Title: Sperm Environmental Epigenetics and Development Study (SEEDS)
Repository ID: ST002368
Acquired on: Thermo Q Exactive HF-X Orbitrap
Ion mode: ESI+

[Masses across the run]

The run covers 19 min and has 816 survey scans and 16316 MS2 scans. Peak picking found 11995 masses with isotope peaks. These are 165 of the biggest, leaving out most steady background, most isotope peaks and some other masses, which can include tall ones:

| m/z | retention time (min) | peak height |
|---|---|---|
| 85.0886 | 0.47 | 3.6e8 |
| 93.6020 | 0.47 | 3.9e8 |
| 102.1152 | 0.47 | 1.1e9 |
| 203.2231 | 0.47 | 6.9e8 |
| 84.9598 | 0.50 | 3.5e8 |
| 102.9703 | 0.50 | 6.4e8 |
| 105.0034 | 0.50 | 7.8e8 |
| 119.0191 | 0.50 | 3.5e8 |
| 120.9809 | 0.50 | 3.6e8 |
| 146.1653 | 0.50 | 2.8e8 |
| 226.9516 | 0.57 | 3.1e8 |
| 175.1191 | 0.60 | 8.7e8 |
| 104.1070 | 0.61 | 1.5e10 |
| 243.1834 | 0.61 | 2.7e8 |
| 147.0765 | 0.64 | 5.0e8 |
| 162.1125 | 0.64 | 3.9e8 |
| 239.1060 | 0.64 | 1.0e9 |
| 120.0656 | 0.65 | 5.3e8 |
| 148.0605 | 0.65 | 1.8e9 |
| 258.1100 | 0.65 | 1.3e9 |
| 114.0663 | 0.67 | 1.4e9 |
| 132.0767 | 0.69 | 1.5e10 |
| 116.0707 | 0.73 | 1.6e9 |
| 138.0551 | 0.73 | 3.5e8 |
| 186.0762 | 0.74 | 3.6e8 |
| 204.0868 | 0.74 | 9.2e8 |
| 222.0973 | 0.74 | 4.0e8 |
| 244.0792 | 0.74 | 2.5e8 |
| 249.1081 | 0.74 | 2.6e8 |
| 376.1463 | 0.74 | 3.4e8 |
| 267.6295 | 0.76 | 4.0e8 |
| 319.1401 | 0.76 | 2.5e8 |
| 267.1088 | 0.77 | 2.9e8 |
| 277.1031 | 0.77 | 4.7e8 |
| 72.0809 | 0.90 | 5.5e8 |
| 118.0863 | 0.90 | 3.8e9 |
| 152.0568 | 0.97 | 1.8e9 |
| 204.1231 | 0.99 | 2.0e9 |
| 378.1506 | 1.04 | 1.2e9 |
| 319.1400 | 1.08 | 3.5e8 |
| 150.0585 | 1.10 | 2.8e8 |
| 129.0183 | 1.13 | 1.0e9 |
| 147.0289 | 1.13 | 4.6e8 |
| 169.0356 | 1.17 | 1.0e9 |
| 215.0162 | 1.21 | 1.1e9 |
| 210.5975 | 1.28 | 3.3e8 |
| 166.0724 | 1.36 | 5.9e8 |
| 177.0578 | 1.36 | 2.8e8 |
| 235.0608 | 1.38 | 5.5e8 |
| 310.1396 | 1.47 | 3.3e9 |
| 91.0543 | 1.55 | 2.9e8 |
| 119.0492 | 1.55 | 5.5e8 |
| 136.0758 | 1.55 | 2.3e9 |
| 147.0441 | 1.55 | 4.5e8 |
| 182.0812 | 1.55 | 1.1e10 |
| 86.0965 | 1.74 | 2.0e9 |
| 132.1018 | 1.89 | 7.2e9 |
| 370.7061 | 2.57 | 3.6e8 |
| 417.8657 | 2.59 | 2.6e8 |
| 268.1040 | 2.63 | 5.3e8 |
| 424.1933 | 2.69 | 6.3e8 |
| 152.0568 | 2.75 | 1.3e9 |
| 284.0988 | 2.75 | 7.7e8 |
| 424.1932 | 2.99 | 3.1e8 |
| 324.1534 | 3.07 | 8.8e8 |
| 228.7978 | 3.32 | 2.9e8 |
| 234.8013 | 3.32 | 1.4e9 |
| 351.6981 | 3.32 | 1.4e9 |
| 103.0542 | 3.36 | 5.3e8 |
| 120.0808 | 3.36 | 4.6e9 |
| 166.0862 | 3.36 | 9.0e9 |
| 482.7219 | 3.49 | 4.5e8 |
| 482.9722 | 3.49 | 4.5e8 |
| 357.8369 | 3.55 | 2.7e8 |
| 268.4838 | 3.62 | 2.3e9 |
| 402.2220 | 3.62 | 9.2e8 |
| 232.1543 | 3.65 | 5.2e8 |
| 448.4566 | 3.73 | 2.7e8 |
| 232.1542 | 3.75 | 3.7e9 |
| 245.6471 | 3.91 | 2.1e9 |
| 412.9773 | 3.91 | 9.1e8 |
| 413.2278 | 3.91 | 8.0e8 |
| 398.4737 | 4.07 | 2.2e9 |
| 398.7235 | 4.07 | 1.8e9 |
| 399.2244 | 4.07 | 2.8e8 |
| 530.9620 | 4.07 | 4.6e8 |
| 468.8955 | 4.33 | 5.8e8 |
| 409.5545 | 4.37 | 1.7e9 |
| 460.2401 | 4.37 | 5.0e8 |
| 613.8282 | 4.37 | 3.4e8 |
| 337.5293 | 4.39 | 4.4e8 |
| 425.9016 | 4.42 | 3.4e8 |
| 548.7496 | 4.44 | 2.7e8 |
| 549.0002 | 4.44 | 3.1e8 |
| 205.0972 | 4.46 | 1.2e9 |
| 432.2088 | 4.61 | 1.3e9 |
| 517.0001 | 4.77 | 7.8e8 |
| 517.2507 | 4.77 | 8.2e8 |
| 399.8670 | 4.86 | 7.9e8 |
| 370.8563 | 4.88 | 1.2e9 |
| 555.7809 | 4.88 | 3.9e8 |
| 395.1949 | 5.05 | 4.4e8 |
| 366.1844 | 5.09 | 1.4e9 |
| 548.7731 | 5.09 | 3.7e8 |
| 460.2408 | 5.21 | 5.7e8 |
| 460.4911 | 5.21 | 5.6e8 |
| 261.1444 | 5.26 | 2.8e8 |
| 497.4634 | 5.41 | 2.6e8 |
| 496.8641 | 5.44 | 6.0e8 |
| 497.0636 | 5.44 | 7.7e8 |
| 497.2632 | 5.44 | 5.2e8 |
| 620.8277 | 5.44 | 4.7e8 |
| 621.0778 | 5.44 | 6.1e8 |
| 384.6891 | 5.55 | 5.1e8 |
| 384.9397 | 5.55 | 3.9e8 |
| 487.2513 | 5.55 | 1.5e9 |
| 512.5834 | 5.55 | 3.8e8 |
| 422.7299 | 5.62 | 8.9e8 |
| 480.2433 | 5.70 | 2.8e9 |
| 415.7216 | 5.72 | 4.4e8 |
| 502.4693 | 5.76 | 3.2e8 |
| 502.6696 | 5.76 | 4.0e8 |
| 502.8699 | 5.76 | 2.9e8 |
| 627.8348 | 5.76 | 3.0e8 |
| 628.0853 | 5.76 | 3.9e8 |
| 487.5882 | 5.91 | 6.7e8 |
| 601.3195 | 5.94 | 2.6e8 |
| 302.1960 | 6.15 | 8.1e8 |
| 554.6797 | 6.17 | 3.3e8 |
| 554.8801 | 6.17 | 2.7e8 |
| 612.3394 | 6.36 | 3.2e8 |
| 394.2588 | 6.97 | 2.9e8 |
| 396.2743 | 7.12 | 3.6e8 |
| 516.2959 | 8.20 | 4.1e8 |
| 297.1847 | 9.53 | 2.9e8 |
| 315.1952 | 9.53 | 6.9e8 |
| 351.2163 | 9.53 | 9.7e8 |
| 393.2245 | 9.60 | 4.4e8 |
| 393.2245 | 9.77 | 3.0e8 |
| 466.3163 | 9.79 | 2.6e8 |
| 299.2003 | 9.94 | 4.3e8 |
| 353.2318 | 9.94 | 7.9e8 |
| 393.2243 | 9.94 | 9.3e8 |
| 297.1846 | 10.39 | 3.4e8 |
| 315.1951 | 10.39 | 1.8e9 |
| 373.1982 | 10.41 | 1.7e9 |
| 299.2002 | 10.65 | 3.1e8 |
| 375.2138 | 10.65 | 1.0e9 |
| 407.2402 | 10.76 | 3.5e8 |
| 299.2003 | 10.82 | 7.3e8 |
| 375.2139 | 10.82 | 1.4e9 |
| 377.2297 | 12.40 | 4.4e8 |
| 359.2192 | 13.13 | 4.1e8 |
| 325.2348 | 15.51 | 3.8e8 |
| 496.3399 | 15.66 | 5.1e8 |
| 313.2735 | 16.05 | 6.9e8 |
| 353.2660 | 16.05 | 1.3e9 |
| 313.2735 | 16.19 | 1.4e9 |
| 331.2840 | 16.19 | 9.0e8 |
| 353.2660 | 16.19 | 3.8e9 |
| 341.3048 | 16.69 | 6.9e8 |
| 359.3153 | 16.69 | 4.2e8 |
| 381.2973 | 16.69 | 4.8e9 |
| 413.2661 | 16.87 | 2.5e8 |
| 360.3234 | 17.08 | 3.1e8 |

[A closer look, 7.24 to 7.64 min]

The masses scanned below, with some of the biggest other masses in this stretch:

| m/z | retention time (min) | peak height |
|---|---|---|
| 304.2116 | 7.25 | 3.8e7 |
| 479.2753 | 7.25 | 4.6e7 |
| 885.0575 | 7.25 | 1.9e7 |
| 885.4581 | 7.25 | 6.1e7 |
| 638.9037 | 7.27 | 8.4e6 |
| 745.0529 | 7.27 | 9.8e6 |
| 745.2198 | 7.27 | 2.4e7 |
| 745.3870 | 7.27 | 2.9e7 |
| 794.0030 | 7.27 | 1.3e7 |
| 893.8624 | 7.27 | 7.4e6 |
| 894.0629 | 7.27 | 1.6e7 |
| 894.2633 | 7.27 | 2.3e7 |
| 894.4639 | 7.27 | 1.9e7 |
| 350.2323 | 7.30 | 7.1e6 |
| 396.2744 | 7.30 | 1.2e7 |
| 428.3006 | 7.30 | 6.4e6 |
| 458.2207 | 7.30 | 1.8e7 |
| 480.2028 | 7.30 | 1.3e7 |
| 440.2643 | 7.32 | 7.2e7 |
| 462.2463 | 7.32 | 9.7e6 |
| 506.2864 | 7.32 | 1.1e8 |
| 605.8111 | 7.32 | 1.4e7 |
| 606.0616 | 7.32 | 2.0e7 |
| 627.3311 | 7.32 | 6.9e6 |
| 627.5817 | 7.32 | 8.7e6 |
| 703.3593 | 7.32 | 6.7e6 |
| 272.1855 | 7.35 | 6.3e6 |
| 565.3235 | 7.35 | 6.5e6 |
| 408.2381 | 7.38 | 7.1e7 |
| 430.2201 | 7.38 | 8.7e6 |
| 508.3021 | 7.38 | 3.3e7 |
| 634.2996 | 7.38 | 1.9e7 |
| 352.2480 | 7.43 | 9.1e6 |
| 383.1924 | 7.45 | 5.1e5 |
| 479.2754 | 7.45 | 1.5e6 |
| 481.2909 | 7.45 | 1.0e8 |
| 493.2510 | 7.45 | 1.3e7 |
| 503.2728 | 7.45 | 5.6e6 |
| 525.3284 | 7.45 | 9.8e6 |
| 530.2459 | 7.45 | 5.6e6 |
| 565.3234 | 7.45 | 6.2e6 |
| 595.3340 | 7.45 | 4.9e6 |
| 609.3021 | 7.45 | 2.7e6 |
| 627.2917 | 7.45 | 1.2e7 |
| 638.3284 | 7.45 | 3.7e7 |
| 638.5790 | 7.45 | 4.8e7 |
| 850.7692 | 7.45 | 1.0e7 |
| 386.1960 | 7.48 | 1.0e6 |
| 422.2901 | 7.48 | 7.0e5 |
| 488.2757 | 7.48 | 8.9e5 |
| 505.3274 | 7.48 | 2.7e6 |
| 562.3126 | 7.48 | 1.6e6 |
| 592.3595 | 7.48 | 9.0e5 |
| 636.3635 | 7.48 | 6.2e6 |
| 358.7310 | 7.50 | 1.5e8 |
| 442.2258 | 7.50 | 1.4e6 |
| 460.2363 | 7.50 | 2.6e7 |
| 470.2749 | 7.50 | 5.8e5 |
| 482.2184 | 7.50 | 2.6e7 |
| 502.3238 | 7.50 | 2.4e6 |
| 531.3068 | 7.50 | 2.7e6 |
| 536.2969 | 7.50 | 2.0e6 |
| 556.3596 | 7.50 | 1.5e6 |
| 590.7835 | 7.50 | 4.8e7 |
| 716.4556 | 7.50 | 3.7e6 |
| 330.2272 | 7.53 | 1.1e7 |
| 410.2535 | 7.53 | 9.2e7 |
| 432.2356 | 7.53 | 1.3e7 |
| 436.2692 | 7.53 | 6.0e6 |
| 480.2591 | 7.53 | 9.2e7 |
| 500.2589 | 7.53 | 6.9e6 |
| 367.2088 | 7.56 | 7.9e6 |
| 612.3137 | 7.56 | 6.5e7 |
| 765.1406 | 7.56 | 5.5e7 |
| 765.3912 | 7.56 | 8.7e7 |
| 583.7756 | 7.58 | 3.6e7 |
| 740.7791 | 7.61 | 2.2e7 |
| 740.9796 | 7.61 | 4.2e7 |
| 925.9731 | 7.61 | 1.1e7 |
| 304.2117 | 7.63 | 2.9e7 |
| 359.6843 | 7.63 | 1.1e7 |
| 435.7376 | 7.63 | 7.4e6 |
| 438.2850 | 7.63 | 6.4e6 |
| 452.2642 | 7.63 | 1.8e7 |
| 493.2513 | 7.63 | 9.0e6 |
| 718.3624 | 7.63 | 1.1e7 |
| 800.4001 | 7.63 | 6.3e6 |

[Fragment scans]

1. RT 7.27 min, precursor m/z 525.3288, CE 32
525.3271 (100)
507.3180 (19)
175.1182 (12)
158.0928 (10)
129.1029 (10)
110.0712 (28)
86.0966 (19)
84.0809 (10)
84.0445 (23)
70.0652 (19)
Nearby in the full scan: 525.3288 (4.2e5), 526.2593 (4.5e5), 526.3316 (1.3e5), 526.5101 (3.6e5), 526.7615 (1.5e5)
Likely formula C26H44N4O7 ([M+H]+, ion C26H45N4O7+). This scan alone may not settle the call. The spectrum may be mixed.
Peak assignments:
  70.0652: C4H8N+
  84.0445: C4H6NO+
  84.0809: C5H10N+
  86.0966: C5H12N+
  110.0712: C5H8N3+
  129.1029: C6H13N2O+
  158.0928: C6H12N3O2+
  175.1182: C6H15N4O2+
  507.3180: C26H43N4O6+ (H2O lost)
  525.3271: C26H45N4O7+ precursor

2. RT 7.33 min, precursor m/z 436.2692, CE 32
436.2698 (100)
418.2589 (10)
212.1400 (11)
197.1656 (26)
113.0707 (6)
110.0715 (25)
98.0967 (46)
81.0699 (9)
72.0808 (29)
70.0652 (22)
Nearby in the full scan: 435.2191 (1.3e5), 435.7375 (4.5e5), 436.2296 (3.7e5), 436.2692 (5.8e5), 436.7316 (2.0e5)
Ion formula C24H38NO6+; adduct and structure open. This scan alone may not settle the call. The spectrum may be mixed.
Peak assignments:
  70.0652: C4H8N+
  72.0808: C4H10N+
  81.0699: C6H9+
  98.0967: C6H12N+
  418.2589: C24H36NO5+ (H2O lost)
  436.2698: C24H38NO6+ precursor

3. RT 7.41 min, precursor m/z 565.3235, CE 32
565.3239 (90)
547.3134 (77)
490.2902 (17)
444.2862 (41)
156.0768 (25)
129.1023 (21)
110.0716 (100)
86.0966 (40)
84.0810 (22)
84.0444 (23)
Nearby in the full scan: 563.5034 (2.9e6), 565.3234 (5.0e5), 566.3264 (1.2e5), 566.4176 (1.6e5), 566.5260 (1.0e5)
Best ion formula, uncertain: C28H45N4O8+. The spectrum may be mixed.
Peak assignments:
  84.0444: C4H6NO+
  84.0810: C5H10N+
  86.0966: C5H12N+
  110.0716: C5H8N3+
  129.1023: C6H13N2O+
  156.0768: C6H10N3O2+
  444.2862: C25H38N3O4+ (C3H7NO4 lost)
  490.2902: C26H40N3O6+ (C2H5NO2 lost)
  547.3134: C28H43N4O7+ (H2O lost)
  565.3239: C28H45N4O8+ precursor

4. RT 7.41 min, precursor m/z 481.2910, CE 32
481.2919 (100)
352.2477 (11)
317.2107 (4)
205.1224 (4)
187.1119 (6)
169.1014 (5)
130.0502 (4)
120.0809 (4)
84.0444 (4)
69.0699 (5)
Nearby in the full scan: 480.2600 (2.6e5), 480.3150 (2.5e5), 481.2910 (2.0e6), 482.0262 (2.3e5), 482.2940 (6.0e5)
Ion formula C25H41N2O7+; adduct and structure open.
Peak assignments:
  69.0699: C5H9+
  84.0444: C4H6NO+
  120.0809: C8H10N+
  130.0502: C5H8NO3+
  169.1014: C13H13+
  187.1119: C13H15O+
  205.1224: C13H17O2+
  317.2107: C20H29O3+ (C5H12N2O4 lost)
  352.2477: C20H34NO4+ (C5H7NO3 lost)
  481.2919: C25H41N2O7+ precursor

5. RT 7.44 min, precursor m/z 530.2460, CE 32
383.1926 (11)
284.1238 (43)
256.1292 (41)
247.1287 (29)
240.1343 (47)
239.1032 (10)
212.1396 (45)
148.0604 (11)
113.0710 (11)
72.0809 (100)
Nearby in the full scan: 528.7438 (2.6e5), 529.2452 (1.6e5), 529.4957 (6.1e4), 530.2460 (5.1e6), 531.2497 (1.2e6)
Likely formula C22H35N5O10 ([M+H]+, ion C22H36N5O10+). This spectrum alone may not be enough to confirm it.
Peak assignments:
  72.0809: C4H10N+
  113.0710: C5H9N2O+
  148.0604: C5H10NO4+
  212.1396: C10H18N3O2+
  239.1032: C11H15N2O4+
  240.1343: C11H18N3O3+
  247.1287: C10H19N2O5+
  256.1292: C11H18N3O4+
  284.1238: C12H18N3O5+

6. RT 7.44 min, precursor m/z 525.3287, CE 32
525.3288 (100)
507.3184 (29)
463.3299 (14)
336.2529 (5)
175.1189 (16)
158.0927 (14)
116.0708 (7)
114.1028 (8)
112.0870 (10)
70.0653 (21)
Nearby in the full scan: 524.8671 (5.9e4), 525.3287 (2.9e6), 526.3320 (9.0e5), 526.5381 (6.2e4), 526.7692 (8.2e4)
Likely formula C26H44N4O7 ([M+H]+, ion C26H45N4O7+).
Peak assignments:
  70.0653: C4H8N+
  112.0870: C5H10N3+
  114.1028: C5H12N3+
  116.0708: C5H10NO2+
  158.0927: C6H12N3O2+
  175.1189: C6H15N4O2+
  336.2529: C20H34NO3+ (C6H11N3O4 lost)
  463.3299: C25H43N4O4+ (CH2O3 lost)
  507.3184: C26H43N4O6+ (H2O lost)
  525.3288: C26H45N4O7+ precursor

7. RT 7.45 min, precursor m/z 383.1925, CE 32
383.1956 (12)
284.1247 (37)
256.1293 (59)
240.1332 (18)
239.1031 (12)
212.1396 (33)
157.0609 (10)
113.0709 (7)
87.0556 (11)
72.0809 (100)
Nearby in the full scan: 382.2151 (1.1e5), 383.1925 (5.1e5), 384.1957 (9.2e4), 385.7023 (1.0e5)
Appears at about the same time as scan 5, which has this ion among its fragments, so it may be a piece broken off in the ion source. Going by this scan only: Best ion formula, uncertain: C17H27N4O6+.
Peak assignments:
  72.0809: C4H10N+
  87.0556: C3H7N2O+
  113.0709: C5H9N2O+
  157.0609: C6H9N2O3+
  212.1396: C10H18N3O2+ (C7H9NO4 lost)
  239.1031: C11H15N2O4+ (C6H12N2O2 lost)
  256.1293: C11H18N3O4+ (C6H9NO2 lost)
  284.1247: C12H18N3O5+ (C5H9NO lost)
  383.1956: C17H27N4O6+ precursor

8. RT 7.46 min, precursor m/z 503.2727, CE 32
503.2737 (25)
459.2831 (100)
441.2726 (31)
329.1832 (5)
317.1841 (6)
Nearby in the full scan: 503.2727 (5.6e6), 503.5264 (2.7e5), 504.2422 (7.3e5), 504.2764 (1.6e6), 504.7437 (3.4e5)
Best ion formula, uncertain: C25H40N2NaO7+. This ion alone may not settle the call.
Peak assignments:
  317.1841: C16H26N2NaO3+ (C9H14O4 lost)
  329.1832: C17H26N2NaO3+ (C8H14O4 lost)
  441.2726: C24H38N2NaO4+ (CH2O3 lost)
  459.2831: C24H40N2NaO5+ (CO2 lost)
  503.2737: C25H40N2NaO7+ precursor

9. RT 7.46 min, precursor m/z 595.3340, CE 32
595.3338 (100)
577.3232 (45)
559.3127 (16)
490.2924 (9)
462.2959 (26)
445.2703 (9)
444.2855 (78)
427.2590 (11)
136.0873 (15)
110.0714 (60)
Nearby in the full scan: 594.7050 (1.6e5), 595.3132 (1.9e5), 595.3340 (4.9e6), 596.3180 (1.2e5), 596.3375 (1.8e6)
Precursor loses H2O to 577.3232, 2 H2O to 559.3127. Formula candidates: C29H47N4O9+, score 0.72. Top candidate: [M+H]+ of C29H46N4O9. Assuming C29H47N4O9+: assigned product ions: 577.3232 C29H45N4O8+, 559.3127 C29H43N4O7+, 490.2924 C26H40N3O6+, 462.2959 C25H40N3O5+, 445.2703 C25H37N2O5+, 444.2855 C25H38N3O4+, 427.2590 C25H35N2O4+, 136.0873 C7H10N3+, 110.0714 C5H8N3+. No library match.

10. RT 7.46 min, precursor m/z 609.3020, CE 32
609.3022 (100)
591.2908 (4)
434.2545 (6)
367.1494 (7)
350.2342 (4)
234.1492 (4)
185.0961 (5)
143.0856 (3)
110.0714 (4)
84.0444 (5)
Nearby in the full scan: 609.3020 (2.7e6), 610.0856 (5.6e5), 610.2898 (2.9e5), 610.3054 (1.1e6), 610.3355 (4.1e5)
Precursor loses H2O to 591.2908. Formula candidates: C30H45N2O11+, score 0.83. Top candidate: [M+H]+ of C30H44N2O11. Assuming C30H45N2O11+: peaks explained: 591.2908 C30H43N2O10+, 434.2545 C24H36NO6+, 367.1494 C17H23N2O7+, 350.2342 C20H32NO4+, 234.1492 C14H20NO2+, 185.0961 C13H13O+, 143.0856 C11H11+, 84.0444 C4H6NO+. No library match.

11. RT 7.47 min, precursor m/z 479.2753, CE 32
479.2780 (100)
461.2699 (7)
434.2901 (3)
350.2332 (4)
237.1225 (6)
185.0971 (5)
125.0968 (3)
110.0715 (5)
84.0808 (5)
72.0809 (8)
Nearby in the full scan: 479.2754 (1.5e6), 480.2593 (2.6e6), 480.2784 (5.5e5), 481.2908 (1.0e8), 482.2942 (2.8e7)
Best ion formula, uncertain: C25H39N2O7+.
Peak assignments:
  72.0809: C4H10N+
  84.0808: C5H10N+
  125.0968: C8H13O+
  185.0971: C13H13O+
  350.2332: C20H32NO4+ (C5H7NO3 lost)
  479.2780: C25H39N2O7+ precursor

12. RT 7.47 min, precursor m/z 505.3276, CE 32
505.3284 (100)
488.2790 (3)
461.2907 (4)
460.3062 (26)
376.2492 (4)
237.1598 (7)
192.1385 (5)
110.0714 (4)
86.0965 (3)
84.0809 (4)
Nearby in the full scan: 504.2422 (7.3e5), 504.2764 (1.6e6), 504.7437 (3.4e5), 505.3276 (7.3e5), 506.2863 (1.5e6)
Precursor loses CH3NO to 460.3062. Small ions: 110.0714 C5H8N3+, 86.0965 C5H12N+, 84.0809 C5H10N+. Commonly read as 110.0714 (histidine immonium), though other structures fit. Formula candidates: C28H45N2O6+, score 0.48. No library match. The spectrum may be mixed.

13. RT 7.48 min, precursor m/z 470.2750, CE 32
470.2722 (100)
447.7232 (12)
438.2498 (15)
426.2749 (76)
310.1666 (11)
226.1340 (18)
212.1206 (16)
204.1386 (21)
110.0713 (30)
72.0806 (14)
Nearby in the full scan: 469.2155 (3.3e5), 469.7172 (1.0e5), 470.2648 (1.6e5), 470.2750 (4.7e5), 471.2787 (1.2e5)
Precursor loses CH4O to 438.2498. Small ions: 110.0713 C5H8N3+, 72.0806 C4H10N+. Commonly read as 110.0713 (histidine immonium), though other structures fit. Formula: undetermined. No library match.

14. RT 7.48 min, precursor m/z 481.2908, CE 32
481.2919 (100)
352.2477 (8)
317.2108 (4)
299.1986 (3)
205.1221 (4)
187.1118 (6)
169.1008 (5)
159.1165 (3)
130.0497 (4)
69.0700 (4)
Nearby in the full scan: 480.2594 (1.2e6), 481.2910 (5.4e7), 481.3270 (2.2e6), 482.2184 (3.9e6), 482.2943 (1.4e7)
Ion formula C25H41N2O7+; adduct and structure open.
Peak assignments:
  69.0700: C5H9+
  130.0497: C5H8NO3+
  159.1165: C12H15+
  169.1008: C13H13+
  187.1118: C13H15O+
  205.1221: C13H17O2+
  317.2108: C20H29O3+ (C5H12N2O4 lost)
  352.2477: C20H34NO4+ (C5H7NO3 lost)
  481.2919: C25H41N2O7+ precursor

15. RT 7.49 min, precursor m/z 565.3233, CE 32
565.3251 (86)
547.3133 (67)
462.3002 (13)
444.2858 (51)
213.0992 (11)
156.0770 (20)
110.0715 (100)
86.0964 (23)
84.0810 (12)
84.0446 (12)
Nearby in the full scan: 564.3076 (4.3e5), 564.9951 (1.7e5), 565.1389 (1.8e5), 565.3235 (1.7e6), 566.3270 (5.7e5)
Best ion formula, uncertain: C28H45N4O8+.
Peak assignments:
  84.0446: C4H6NO+
  84.0810: C5H10N+
  86.0964: C5H12N+
  110.0715: C5H8N3+
  156.0770: C6H10N3O2+
  213.0992: C8H13N4O3+
  444.2858: C25H38N3O4+ (C3H7NO4 lost)
  547.3133: C28H43N4O7+ (H2O lost)
  565.3251: C28H45N4O8+ precursor

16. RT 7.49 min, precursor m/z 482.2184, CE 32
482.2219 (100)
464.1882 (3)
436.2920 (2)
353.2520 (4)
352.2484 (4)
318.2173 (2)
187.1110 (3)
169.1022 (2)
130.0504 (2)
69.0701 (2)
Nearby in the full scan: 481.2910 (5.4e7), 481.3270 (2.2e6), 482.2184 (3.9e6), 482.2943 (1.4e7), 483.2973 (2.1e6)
Small ions: 130.0504 C5H8NO3+, 69.0701 C5H9+. Formula: undetermined. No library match. The spectrum may be mixed.

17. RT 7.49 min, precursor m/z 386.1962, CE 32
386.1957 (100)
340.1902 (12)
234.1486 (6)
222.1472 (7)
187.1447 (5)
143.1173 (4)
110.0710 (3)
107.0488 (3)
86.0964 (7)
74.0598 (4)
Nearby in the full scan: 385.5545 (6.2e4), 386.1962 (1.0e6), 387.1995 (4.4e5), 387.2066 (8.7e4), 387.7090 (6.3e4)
Ion formula C22H28NO5+; adduct and structure open.
Peak assignments:
  74.0598: C3H8NO+
  86.0964: C5H12N+
  107.0488: C7H7O+
  234.1486: C14H20NO2+ (C8H8O3 lost)
  340.1902: C21H26NO3+ (CH2O2 lost)
  386.1957: C22H28NO5+ precursor

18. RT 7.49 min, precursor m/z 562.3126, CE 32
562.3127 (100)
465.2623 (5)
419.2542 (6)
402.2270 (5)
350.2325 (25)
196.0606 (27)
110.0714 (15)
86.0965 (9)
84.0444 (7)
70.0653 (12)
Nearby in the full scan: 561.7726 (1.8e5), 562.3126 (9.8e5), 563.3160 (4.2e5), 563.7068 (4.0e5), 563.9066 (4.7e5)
Formula candidates: C29H44N3O8+, score 0.85. Assuming C29H44N3O8+: fragments: 419.2542 C23H35N2O5+, 402.2270 C23H32NO5+, 350.2325 C20H32NO4+, 196.0606 C9H10NO4+, 110.0714 C5H8N3+, 86.0965 C5H12N+, 84.0444 C4H6NO+, 70.0653 C4H8N+. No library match. The spectrum may be mixed.

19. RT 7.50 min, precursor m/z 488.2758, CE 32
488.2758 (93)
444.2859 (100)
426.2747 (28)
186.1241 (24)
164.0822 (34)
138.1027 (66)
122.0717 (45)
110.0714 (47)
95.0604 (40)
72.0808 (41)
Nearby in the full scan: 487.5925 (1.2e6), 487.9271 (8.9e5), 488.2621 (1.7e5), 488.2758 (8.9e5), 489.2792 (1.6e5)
Ion formula C26H38N3O6+; adduct and structure open. Possibly formed in the source.
Peak assignments:
  72.0808: C4H10N+
  95.0604: C5H7N2+
  110.0714: C5H8N3+
  122.0717: C6H8N3+
  138.1027: C7H12N3+
  164.0822: C8H10N3O+
  186.1241: C8H16N3O2+
  426.2747: C25H36N3O3+ (CH2O3 lost)
  444.2859: C25H38N3O4+ (CO2 lost)
  488.2758: C26H38N3O6+ precursor

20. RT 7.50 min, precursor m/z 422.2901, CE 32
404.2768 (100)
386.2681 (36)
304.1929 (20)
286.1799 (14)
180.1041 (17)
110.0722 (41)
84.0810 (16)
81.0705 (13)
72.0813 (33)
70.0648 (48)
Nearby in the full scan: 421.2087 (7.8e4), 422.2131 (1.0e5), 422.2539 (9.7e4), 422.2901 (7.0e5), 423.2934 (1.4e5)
Precursor loses 2 H2O to 386.2681. Small ions: 84.0810 C5H10N+, 81.0705 C6H9+, 72.0813 C4H10N+, 70.0648 C4H8N+. Commonly read as 84.0810 (lysine or pipecolate immonium), 70.0648 (proline immonium), though other structures fit. Formula: undetermined. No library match.

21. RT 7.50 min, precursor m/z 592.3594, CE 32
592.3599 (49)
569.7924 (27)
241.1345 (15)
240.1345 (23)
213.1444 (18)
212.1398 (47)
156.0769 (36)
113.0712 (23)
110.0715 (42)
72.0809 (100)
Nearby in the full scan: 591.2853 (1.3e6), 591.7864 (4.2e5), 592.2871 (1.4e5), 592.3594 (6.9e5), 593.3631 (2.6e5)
Formula candidates: C31H50N3O8+, score 0.77. Top candidate: [M+H]+ of C31H49N3O8. Assuming C31H50N3O8+: fragments: 241.1345 C15H17N2O+, 240.1345 C11H18N3O3+, 212.1398 C10H18N3O2+, 156.0769 C6H10N3O2+, 113.0712 C5H9N2O+, 110.0715 C5H8N3+, 72.0809 C4H10N+. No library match. The spectrum may be mixed.

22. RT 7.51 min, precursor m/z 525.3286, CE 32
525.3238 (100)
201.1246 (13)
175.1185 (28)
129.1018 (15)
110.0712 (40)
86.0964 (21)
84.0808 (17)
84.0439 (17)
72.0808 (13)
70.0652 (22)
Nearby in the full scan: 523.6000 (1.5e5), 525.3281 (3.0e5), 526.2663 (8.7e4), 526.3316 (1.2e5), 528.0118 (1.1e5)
Small ions: 110.0712 C5H8N3+, 86.0964 C5H12N+, 84.0808 C5H10N+, 84.0439 C4H6NO+, 72.0808 C4H10N+, 70.0652 C4H8N+. Commonly read as 110.0712 (histidine immonium), 86.0964 (leucine or isoleucine immonium), 84.0808 (lysine or pipecolate immonium), though other structures fit. Formula candidates: C26H45N4O7+, score 0.26. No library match.

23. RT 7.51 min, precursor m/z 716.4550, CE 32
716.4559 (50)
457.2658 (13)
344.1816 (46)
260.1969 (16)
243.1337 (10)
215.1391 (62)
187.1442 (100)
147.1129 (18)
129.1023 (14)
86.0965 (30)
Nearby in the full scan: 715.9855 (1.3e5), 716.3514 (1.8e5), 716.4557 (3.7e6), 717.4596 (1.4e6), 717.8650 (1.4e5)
Small ions: 147.1129 C6H15N2O2+, 129.1023 C6H13N2O+, 86.0965 C5H12N+. Commonly read as 86.0965 (leucine or isoleucine immonium), though other structures fit. Formula: undetermined. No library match.

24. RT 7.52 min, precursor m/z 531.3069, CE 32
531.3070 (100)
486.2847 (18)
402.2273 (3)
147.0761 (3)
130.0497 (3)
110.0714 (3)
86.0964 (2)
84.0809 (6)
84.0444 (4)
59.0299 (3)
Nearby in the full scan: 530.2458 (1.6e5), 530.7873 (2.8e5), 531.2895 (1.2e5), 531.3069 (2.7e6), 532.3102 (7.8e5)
Precursor loses CH3NO to 486.2847. Small ions: 147.0761 C5H11N2O3+, 130.0497 C5H8NO3+, 110.0714 C5H8N3+, 86.0964 C5H12N+, 84.0809 C5H10N+, 84.0444 C4H6NO+. Commonly read as 110.0714 (histidine immonium), 84.0809 (lysine or pipecolate immonium), 84.0444 (glutamate or glutamine fragment), though other structures fit. Formula: undetermined. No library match.

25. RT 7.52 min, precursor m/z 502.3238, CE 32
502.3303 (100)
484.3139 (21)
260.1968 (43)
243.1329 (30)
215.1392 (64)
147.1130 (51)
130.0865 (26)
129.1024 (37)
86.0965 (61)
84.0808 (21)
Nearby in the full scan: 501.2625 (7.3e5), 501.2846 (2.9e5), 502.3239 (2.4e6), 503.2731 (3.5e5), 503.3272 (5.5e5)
Precursor loses H2O to 484.3139. Formula candidates: C23H44N5O7+, score 0.68. Top candidate: [M+H]+ of C23H43N5O7. Assuming C23H44N5O7+: assigned ions: 484.3139 C23H42N5O6+, 260.1968 C12H26N3O3+, 215.1392 C10H19N2O3+, 147.1130 C6H15N2O2+, 130.0865 C6H12NO2+, 129.1024 C6H13N2O+, 86.0965 C5H12N+, 84.0808 C5H10N+. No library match. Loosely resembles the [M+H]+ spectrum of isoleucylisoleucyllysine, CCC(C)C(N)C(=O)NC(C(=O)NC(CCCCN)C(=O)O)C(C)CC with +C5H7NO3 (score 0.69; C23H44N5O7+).

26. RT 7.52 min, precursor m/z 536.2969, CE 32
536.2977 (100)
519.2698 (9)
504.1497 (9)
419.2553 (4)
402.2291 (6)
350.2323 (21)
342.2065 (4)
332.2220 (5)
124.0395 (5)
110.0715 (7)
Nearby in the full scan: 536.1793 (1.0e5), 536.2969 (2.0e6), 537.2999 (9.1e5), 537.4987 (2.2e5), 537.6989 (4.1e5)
Precursor loses NH3 to 519.2698. Small ions: 124.0395 C6H6NO2+, 110.0715 C5H8N3+. Commonly read as 110.0715 (histidine immonium), though other structures fit. Formula: undetermined. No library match.

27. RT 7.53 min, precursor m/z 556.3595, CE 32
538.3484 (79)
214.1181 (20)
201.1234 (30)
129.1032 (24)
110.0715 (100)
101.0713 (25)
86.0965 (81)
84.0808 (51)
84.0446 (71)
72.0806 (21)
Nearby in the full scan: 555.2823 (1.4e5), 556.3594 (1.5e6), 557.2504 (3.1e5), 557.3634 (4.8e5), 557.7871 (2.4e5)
Precursor loses H2O to 538.3484. Formula candidates: C28H50N3O8+, score 0.90. Top candidate: [M+H]+ of C28H49N3O8. Assuming C28H50N3O8+: fragment formulas: 538.3484 C28H48N3O7+, 214.1181 C9H16N3O3+, 201.1234 C9H17N2O3+, 129.1032 C6H13N2O+, 110.0715 C5H8N3+, 101.0713 C4H9N2O+, 86.0965 C5H12N+, 84.0808 C5H10N+, 84.0446 C4H6NO+, 72.0806 C4H10N+. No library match.

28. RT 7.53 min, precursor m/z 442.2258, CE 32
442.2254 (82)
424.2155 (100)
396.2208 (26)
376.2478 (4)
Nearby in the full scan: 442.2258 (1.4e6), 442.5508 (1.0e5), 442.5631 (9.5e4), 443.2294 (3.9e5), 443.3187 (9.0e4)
Precursor loses H2O to 424.2155, CH2O2 to 396.2208. Formula candidates: C22H36NO6S+, score 0.80. Top candidate: [M+H]+ of C22H35NO6S. Assuming C22H36NO6S+: peaks explained: 424.2155 C22H34NO5S+, 396.2208 C21H34NO4S+, 376.2478 C22H34NO4+. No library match.

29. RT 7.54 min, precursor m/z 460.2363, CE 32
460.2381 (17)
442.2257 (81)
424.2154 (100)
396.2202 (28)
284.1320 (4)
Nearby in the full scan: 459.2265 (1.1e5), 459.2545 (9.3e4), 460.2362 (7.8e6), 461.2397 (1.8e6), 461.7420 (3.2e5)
Precursor loses H2O to 442.2257, 2 H2O to 424.2154, CH2O2 + H2O to 396.2202. Formula candidates: C22H38NO7S+, score 0.70; C24H35N3O4P+, score 0.13. Top candidate: [M+H]+ of C22H37NO7S. Assuming C22H38NO7S+: fragments: 442.2257 C22H36NO6S+, 424.2154 C22H34NO5S+, 396.2202 C21H34NO4S+, 284.1320 C14H22NO3S+. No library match.

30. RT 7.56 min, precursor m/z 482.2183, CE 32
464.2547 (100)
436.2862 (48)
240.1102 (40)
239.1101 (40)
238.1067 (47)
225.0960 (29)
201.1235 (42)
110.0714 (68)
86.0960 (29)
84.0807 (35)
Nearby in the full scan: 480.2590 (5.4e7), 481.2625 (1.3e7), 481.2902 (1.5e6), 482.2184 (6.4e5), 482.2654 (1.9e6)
Small ions: 110.0714 C5H8N3+, 86.0960 C5H12N+, 84.0807 C5H10N+. Commonly read as 110.0714 (histidine immonium), 86.0960 (leucine or isoleucine immonium), 84.0807 (lysine or pipecolate immonium), though other structures fit. Formula: undetermined. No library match. The spectrum may be mixed.

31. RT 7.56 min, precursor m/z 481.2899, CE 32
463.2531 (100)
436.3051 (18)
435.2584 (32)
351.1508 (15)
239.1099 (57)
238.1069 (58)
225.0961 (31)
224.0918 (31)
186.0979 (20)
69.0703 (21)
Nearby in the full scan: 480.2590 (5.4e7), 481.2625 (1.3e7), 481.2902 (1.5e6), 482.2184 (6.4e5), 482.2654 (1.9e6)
Best ion formula, uncertain: C25H41N2O7+. This scan alone may not settle the call. The spectrum may be mixed.

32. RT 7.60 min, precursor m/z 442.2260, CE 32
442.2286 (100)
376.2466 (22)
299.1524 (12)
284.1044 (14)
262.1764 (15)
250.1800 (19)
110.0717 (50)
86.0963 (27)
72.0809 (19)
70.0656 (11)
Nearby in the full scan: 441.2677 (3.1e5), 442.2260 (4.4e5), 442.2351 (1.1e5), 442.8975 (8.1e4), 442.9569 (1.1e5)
Small ions: 110.0717 C5H8N3+, 86.0963 C5H12N+, 72.0809 C4H10N+, 70.0656 C4H8N+. Commonly read as 110.0717 (histidine immonium), 86.0963 (leucine or isoleucine immonium), 70.0656 (proline immonium), though other structures fit. Formula: undetermined. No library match.

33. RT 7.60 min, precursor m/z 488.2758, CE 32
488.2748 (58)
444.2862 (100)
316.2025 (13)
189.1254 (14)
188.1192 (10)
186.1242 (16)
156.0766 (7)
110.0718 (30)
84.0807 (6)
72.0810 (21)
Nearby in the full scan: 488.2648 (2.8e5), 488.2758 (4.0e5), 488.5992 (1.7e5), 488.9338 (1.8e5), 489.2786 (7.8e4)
Ion formula C26H38N3O6+; adduct and structure open. Possibly formed in the source.
Peak assignments:
  72.0810: C4H10N+
  84.0807: C5H10N+
  110.0718: C5H8N3+
  156.0766: C6H10N3O2+
  186.1242: C8H16N3O2+
  188.1192: C11H14N3+
  189.1254: C11H15N3+•
  316.2025: C18H26N3O2+ (C8H12O4 lost)
  444.2862: C25H38N3O4+ (CO2 lost)
  488.2748: C26H38N3O6+ precursor

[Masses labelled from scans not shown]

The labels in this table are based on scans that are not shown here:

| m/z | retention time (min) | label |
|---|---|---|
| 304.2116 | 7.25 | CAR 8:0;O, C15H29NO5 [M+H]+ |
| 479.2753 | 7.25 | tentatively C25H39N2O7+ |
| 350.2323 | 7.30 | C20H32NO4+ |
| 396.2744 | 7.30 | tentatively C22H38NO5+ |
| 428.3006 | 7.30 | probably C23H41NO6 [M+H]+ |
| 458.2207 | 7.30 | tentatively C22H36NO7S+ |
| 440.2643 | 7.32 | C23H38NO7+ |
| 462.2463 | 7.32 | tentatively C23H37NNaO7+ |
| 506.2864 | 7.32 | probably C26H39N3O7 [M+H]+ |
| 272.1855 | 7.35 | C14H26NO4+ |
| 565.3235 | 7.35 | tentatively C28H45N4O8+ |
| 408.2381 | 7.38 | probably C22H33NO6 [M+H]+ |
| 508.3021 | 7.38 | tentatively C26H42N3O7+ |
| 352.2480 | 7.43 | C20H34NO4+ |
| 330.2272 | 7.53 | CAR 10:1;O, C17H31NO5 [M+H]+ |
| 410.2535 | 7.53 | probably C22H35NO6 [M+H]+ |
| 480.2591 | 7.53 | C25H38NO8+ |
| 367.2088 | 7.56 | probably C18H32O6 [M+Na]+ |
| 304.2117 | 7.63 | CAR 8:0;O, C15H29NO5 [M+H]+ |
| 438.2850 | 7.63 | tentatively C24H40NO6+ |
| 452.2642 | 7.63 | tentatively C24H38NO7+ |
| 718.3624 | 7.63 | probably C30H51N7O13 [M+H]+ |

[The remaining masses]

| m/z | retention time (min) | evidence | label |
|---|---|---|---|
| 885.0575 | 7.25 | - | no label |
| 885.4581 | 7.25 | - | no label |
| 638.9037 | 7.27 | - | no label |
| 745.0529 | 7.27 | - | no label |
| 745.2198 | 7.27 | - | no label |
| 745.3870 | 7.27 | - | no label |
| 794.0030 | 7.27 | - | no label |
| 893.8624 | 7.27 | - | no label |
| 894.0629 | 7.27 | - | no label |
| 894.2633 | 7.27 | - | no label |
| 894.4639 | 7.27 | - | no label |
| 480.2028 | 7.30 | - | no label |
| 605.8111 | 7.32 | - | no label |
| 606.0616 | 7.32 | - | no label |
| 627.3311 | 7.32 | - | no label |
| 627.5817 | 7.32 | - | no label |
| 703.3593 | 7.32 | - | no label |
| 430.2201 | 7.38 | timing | probably [M+Na]+ of the molecule that gives 408.2381 (C22H33NO6) |
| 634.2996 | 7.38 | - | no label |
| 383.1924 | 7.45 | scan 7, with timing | C17H27N4O6+, probably an in-source fragment of the molecule that gives 530.2459 (C22H35N5O10) |
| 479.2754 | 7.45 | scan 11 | tentatively C25H39N2O7+ |
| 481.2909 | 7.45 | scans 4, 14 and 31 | C25H41N2O7+ |
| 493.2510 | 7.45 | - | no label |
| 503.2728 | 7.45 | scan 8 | tentatively C25H40N2NaO7+ |
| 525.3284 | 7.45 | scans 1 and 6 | probably C26H44N4O7 [M+H]+ (the spectrum may be mixed) |
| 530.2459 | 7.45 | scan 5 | probably C22H35N5O10 [M+H]+ |
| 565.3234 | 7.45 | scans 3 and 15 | tentatively C28H45N4O8+ (the spectrum may be mixed) |
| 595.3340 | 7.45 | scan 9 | no label |
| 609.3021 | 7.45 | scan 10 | no label |
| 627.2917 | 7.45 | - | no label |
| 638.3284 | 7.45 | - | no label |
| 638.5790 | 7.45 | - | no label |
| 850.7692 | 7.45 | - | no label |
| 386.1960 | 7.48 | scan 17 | C22H28NO5+ |
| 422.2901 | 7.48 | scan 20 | no label |
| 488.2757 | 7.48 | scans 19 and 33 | probably C26H38N3O6+ |
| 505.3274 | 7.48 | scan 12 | no label |
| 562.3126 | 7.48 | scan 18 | no label |
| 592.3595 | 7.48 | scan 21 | no label |
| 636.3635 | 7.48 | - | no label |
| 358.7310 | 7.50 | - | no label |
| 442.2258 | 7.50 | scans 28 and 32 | no label |
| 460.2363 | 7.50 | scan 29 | no label |
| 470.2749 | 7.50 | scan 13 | no label |
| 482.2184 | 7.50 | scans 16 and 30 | no label |
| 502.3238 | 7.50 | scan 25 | no label |
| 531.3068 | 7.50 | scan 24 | no label |
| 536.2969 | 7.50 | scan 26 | no label |
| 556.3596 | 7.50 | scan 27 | no label |
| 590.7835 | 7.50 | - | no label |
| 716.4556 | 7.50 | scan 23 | no label |
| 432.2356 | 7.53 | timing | probably [M+Na]+ of the molecule that gives 410.2535 (C22H35NO6) |
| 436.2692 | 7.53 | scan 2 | probably C24H38NO6+ (the spectrum may be mixed) |
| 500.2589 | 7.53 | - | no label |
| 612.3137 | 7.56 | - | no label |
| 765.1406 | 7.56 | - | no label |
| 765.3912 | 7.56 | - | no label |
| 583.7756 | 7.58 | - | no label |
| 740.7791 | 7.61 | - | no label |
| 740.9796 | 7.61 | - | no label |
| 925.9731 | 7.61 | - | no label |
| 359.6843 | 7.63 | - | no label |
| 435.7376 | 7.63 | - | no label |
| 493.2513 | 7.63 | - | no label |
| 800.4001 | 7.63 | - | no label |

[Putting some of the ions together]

- At 7.38 min, 2 masses probably come from one molecule, C22H33NO6: 408.2381 [M+H]+ and 430.2201 [M+Na]+.
- At 7.45 min, 2 masses probably come from one molecule, C22H35N5O10: 530.2459 [M+H]+ and 383.1924 fragment.
- At 7.53 min, 2 masses probably come from one molecule, C22H35NO6: 410.2535 [M+H]+ and 432.2356 [M+Na]+.